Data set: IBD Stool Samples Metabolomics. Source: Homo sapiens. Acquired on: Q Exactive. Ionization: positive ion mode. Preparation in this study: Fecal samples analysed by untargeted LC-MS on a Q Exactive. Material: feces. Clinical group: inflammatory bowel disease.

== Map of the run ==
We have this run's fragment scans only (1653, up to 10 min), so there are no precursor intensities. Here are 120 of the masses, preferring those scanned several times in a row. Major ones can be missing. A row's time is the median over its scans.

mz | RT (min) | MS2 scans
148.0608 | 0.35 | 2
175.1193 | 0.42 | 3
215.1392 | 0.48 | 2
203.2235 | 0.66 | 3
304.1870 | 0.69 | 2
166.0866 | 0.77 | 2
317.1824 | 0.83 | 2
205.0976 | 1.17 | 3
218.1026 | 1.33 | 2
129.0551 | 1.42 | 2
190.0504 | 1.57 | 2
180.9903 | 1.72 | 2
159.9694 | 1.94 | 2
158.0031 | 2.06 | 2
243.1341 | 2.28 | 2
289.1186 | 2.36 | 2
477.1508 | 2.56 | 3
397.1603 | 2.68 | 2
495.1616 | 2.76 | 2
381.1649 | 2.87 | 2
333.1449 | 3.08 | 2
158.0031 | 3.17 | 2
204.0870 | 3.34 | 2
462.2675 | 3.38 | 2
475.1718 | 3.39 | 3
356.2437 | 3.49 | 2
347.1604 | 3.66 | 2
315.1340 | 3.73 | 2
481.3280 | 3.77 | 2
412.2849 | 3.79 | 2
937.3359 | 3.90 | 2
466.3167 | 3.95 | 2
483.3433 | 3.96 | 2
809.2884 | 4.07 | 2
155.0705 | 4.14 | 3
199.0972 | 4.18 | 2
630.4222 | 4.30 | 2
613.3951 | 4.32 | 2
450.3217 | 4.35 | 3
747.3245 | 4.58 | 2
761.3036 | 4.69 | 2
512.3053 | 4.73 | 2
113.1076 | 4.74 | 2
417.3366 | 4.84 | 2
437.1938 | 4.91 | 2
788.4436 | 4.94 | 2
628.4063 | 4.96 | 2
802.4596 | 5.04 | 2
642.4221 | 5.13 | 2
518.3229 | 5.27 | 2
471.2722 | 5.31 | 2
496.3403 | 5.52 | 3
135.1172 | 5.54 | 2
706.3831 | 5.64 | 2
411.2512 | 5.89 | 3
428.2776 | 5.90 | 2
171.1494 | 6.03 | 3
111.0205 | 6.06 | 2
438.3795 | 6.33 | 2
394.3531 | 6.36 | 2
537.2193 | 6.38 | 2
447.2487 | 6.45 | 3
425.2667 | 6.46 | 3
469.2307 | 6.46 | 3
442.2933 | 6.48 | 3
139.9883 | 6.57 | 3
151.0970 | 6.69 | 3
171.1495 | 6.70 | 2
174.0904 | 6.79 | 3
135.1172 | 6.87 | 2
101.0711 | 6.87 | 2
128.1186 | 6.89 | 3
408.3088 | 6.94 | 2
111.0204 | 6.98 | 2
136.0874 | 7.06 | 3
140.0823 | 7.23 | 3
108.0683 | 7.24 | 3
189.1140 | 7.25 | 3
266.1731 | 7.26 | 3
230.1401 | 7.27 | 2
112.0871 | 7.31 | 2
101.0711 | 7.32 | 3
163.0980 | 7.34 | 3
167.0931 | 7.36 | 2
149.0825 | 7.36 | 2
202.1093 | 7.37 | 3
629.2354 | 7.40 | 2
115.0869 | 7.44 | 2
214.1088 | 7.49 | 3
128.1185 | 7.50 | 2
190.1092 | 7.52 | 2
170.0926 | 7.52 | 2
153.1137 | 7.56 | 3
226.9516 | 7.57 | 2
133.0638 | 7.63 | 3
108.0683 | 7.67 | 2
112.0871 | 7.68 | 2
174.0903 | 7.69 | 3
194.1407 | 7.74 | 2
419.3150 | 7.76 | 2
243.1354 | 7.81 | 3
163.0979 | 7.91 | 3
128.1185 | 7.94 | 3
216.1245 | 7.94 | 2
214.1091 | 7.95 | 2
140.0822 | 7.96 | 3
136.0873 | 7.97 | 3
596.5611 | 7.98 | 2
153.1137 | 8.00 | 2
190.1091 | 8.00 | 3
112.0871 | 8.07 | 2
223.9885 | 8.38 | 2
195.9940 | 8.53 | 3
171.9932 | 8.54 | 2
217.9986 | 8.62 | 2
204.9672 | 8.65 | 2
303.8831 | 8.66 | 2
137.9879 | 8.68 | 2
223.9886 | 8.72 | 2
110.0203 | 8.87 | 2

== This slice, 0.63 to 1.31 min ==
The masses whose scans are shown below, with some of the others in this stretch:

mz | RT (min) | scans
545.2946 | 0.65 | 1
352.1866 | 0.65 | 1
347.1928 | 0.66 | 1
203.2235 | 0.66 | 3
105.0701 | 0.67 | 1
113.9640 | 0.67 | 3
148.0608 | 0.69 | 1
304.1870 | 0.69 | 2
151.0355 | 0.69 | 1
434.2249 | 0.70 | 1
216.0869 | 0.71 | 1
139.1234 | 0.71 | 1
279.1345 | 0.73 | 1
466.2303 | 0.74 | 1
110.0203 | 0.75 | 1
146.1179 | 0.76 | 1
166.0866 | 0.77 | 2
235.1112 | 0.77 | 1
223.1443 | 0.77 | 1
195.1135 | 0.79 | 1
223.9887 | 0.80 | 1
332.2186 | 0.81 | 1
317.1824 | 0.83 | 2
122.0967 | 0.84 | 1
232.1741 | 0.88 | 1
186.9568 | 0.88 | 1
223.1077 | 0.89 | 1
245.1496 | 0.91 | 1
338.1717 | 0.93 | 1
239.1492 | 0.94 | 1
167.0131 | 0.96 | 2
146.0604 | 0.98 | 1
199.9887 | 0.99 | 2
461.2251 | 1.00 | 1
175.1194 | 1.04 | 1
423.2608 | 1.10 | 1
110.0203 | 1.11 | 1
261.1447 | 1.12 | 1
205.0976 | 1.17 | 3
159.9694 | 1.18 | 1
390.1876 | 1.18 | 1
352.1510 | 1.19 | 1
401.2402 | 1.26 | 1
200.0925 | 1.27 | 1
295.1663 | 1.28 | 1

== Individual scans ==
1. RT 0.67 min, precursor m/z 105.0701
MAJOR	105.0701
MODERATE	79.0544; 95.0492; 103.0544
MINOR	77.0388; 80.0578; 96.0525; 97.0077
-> Ion formula C8H9+; adduct and structure open.

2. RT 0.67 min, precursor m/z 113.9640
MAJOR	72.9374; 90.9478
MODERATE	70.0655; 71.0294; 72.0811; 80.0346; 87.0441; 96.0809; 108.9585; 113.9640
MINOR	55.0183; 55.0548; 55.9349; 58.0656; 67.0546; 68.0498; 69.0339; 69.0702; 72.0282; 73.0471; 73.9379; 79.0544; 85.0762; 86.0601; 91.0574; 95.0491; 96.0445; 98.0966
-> Probably not a sample metabolite as such: iron adduct ion, FeC2H4NO+. (p = 0.97)

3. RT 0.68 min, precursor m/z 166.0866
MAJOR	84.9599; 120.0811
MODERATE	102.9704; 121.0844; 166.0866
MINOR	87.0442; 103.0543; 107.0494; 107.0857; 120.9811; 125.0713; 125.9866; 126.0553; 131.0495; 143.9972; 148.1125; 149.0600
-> Likely Phenylalanine, NC(Cc1ccccc1)C(=O)O (C9H11NO2, [M+H]+). (p = 0.88). Class: Carboxylic acids and derivatives.
Fragment ions: 166.0866 C9H12NO2+ precursor; 120.0811 C8H10N+ phenylalanine immonium
Structure candidates for C9H11NO2 [M+H]+, most likely first: 0.88 Phenylalanine, NC(Cc1ccccc1)C(=O)O; 0.12 not listed

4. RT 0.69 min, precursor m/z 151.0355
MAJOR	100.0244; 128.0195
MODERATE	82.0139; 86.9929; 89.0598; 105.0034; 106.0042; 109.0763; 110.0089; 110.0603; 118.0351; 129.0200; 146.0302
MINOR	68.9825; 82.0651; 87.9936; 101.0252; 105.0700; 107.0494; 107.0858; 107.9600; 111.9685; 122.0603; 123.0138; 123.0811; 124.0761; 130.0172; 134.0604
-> Probably not a sample metabolite as such: magnesium adduct ion, MgC5H7N2O2+. (p = 0.79)

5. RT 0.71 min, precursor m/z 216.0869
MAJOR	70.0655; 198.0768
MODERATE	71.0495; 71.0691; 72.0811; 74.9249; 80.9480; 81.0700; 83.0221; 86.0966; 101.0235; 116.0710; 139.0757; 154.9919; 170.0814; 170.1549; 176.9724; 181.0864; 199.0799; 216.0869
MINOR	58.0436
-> Likely Succinyl-L-proline, O=C(O)CCC(=O)N1CCCC1C(=O)O (C9H13NO5, [M+H]+). (p = 0.79). Class: Carboxylic acids and derivatives. A better scan would help confirm this.
Fragment ions: 216.0869 C9H14NO5+ precursor; 198.0768 C9H12NO4+ (H2O lost); 170.0814 C8H12NO3+ (CH2O2 lost); 139.0757 C8H11O2+ (CH3NO3 lost); 116.0710 C5H10NO2+; 101.0235 C4H5O3+; 86.0966 C5H12N+; 81.0700 C6H9+; 72.0811 C4H10N+; 71.0495 C4H7O+; 70.0655 C4H8N+ pyrrolinium (proline/pyrrolidine immonium)
Structure candidates for C9H13NO5 [M+H]+, most likely first: 0.79 Succinyl-L-proline, O=C(O)CCC(=O)N1CCCC1C(=O)O; 0.21 not listed

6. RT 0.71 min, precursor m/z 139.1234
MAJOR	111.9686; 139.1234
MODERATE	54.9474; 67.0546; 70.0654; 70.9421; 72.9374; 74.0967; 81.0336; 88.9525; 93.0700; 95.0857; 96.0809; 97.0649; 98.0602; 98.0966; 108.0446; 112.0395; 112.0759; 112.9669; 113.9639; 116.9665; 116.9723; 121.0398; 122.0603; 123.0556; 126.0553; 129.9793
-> Tentative composition C8H15N2+. This spectrum alone may not be enough to confirm it. Some main peaks are unassigned, so the spectrum may be mixed.

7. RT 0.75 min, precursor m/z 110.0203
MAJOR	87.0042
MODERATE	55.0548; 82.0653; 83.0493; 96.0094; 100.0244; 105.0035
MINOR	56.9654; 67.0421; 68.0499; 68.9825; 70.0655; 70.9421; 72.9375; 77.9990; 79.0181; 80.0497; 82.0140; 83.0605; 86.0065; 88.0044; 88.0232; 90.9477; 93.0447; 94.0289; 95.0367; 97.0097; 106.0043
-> Likely inorganic or metal-containing ion. (p = 0.91)

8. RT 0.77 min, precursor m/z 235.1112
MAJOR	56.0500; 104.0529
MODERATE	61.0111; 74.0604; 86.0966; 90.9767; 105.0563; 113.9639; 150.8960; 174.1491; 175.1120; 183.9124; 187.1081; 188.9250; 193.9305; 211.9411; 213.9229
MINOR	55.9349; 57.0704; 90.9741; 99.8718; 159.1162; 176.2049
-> C9H19N2O3S+; most likely C9H18N2O3S as [M+H]+. No structure assigned. (p = 0.85). Class: Carboxylic acids and derivatives. A better scan would help confirm this.
Fragment ions: 187.1081 C8H15N2O3+ (CH4S lost); 113.9639 C3NO2S+; 104.0529 C4H10NS+; 86.0966 C5H12N+; 74.0604 C3H8NO+; 61.0111 C2H5S+; 57.0704 C4H9+; 56.0500 C3H6N+

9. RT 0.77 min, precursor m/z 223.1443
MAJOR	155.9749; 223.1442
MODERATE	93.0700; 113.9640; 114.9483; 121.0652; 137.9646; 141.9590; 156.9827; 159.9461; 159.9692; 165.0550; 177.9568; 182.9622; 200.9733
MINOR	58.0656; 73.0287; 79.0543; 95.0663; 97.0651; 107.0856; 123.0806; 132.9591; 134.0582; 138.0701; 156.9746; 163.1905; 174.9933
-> Ion formula C12H19N2O2+; adduct and structure open. A better scan would help confirm this. Some main peaks are unassigned, so the spectrum may be mixed.

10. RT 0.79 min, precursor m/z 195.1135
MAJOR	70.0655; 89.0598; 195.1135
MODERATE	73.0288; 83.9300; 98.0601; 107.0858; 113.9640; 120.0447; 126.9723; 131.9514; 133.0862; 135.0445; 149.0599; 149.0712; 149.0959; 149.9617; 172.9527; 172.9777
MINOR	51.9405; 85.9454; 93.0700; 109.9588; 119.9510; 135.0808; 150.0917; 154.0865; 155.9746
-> C10H15N2O2+; most likely C10H14N2O2 as [M+H]+. No structure assigned. (p = 0.89). Class: Carboxylic acids and derivatives.
Fragment ions: 195.1135 C10H15N2O2+ precursor; 154.0865 C8H12NO2+ (C2H3N lost); 150.0917 C9H12NO+ (CH3NO lost); 149.0712 C8H9N2O+ (C2H6O lost); 149.0599 C9H9O2+ (CH6N2 lost); 135.0808 C9H11O+ (CH4N2O lost); 135.0445 C8H7O2+ (C2H8N2 lost); 120.0447 C7H6NO+ (C3H9NO lost); 107.0858 C8H11+ (C2H4N2O2 lost); 98.0601 C5H8NO+ (C5H7NO lost); 93.0700 C7H9+; 73.0288 C3H5O2+; 70.0655 C4H8N+
Structure candidates for C10H14N2O2 [M+H]+, most likely first: 0.50 O=C1C2CCCN2C(=O)C2CCCN12; 0.04 C=CCC1NC(=O)C2CCCN2C1=O; 0.03 O=C1NC2(CCC2)C(=O)N2CCCC12; 0.43 not listed

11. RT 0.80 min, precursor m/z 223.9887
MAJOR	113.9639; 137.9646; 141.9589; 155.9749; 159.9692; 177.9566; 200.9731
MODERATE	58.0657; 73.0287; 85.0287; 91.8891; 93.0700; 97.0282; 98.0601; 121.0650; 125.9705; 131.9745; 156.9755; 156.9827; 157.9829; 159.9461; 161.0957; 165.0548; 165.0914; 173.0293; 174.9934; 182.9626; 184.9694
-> Likely inorganic or metal-containing ion. (p = 0.80)

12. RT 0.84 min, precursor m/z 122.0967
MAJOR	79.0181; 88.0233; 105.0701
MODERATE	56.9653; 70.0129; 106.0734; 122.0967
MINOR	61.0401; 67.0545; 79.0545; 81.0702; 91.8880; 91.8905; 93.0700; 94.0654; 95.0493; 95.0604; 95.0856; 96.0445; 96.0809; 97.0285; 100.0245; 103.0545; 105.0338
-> Ion formula C8H12N+; adduct and structure open. A better scan would help confirm this. Some main peaks are unassigned, so the spectrum may be mixed.

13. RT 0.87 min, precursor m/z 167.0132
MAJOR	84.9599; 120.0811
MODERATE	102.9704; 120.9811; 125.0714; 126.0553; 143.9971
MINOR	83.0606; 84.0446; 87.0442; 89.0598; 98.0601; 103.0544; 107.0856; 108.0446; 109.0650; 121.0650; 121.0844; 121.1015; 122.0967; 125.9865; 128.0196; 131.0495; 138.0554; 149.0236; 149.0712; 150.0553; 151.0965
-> Probably not a sample metabolite as such: calcium adduct ion, CaC5H7N2O2+. (p = 0.86)

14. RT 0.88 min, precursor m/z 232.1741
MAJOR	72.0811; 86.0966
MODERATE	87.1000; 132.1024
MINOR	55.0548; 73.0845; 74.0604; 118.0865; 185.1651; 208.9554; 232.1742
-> Tentatively ValylIsoleucine, CCC(C)C(NC(=O)C(N)C(C)C)C(=O)O or a related isomer (C11H22N2O3, [M+H]+). (p = 0.51) Class: Carboxylic acids and derivatives. What was isolated is the M+1 isotope of that ion.

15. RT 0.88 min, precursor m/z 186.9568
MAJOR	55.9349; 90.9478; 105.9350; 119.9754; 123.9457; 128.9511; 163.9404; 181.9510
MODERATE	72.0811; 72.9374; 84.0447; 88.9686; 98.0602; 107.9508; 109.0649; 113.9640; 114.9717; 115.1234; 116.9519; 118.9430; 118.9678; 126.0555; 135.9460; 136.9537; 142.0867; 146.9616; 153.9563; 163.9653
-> Likely inorganic or metal-containing ion. (p = 0.80)

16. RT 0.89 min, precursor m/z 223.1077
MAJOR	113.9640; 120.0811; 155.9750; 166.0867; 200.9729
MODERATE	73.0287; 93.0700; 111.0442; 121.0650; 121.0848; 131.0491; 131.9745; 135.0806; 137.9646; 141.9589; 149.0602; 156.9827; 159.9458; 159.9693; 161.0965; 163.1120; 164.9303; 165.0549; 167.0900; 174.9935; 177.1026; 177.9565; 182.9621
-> [M+H]+ of C11H14N2O3; probably Glycyl-phenylalanine, NCC(=O)NC(Cc1ccccc1)C(=O)O or a near isomer. Some main peaks are unassigned, so the spectrum may be mixed.

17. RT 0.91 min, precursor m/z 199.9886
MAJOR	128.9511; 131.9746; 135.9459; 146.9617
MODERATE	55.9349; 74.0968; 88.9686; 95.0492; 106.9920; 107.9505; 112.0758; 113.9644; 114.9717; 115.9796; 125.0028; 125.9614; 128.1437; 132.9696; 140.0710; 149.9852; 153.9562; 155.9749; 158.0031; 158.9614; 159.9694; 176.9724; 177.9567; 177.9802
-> Likely inorganic or metal-containing ion. (p = 0.80)

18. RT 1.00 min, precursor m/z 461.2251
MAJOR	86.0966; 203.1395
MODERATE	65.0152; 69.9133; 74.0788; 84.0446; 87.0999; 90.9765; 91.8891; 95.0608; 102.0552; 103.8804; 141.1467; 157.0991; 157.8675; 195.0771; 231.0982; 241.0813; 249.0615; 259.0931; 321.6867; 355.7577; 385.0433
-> C19H33N4O9+; most likely C19H32N4O9 as [M+H]+. No structure assigned. A better scan would help confirm this. (p = 0.80).
Fragment ions: 259.0931 C10H15N2O6+; 231.0982 C9H15N2O5+; 203.1395 C9H19N2O3+; 195.0771 C9H11N2O3+; 102.0552 C4H8NO2+; 95.0608 C5H7N2+; 86.0966 C5H12N+; 84.0446 C4H6NO+

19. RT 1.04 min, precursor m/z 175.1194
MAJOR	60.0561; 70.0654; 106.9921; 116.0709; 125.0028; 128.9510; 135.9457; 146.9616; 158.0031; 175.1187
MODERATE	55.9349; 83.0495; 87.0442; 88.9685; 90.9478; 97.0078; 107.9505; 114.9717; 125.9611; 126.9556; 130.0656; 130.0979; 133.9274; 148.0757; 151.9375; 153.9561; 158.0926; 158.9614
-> Ion formula C6H15N4O2+; adduct and structure open. Some main peaks are unassigned, so the spectrum may be mixed.

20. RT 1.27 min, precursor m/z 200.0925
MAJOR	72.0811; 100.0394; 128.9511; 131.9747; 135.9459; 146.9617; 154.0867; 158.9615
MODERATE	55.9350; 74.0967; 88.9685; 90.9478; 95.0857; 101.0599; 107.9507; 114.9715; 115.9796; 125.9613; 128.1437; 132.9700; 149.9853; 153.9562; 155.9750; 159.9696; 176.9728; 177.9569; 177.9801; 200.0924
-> Tentative composition C9H14NO4+. A better scan would help confirm this. Some main peaks are unassigned, so the spectrum may be mixed.

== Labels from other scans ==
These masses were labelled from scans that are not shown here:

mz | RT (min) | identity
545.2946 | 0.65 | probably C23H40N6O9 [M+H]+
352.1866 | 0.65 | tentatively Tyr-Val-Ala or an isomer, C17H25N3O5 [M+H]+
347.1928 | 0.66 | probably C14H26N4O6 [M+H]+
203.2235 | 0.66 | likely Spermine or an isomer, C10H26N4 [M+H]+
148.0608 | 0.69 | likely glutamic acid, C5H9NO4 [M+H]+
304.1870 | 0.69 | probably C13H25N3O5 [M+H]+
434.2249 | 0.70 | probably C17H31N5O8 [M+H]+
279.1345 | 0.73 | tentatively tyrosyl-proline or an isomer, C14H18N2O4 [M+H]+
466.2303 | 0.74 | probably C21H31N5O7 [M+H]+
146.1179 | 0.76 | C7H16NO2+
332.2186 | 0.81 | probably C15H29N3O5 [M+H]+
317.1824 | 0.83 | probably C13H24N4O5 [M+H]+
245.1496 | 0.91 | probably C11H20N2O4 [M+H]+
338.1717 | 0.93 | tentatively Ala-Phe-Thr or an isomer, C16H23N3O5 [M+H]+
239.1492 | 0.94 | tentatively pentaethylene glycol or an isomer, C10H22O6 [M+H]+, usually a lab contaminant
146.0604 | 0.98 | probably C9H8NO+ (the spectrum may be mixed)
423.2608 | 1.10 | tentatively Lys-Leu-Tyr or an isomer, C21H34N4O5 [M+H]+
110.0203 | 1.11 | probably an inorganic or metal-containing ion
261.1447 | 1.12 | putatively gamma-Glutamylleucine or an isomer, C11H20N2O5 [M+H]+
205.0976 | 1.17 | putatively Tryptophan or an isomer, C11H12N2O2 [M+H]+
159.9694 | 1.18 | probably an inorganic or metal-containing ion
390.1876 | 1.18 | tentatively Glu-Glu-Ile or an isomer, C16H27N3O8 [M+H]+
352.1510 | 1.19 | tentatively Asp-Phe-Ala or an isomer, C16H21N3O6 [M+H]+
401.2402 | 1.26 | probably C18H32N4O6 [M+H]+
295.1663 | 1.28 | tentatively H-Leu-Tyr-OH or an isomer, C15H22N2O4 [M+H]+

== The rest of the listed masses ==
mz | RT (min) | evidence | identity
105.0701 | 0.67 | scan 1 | probably C8H9+
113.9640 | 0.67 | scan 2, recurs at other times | probably an iron adduct ion (perhaps background, or a peak's tail)
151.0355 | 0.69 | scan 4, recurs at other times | probably a magnesium adduct ion (perhaps background, or a peak's tail)
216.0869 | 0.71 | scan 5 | likely Succinyl-L-proline, C9H13NO5 [M+H]+
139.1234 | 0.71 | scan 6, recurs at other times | tentatively C8H15N2+ (the spectrum may be mixed) (perhaps background, or a peak's tail)
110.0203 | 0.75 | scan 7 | probably an inorganic or metal-containing ion
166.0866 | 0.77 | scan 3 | likely Phenylalanine, C9H11NO2 [M+H]+
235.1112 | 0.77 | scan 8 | probably C9H18N2O3S [M+H]+
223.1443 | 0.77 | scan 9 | probably C12H19N2O2+ (the spectrum may be mixed)
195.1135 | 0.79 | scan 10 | probably C10H14N2O2 [M+H]+
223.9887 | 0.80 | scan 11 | probably an inorganic or metal-containing ion
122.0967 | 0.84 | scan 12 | probably C8H12N+ (the spectrum may be mixed)
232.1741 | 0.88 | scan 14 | perhaps an isotope peak of C11H23N2O3+
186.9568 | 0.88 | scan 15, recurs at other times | probably an inorganic or metal-containing ion (perhaps background, or a peak's tail)
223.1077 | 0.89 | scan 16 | likely Glycyl-phenylalanine or an isomer, C11H14N2O3 [M+H]+ (the spectrum may be mixed)
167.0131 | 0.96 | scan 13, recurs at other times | probably a calcium adduct ion (perhaps background, or a peak's tail)
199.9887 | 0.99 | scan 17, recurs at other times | probably an inorganic or metal-containing ion (perhaps background, or a peak's tail)
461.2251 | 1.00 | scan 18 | probably C19H32N4O9 [M+H]+
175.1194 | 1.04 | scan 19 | probably C6H15N4O2+ (the spectrum may be mixed)
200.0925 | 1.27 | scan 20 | tentatively C9H14NO4+ (the spectrum may be mixed)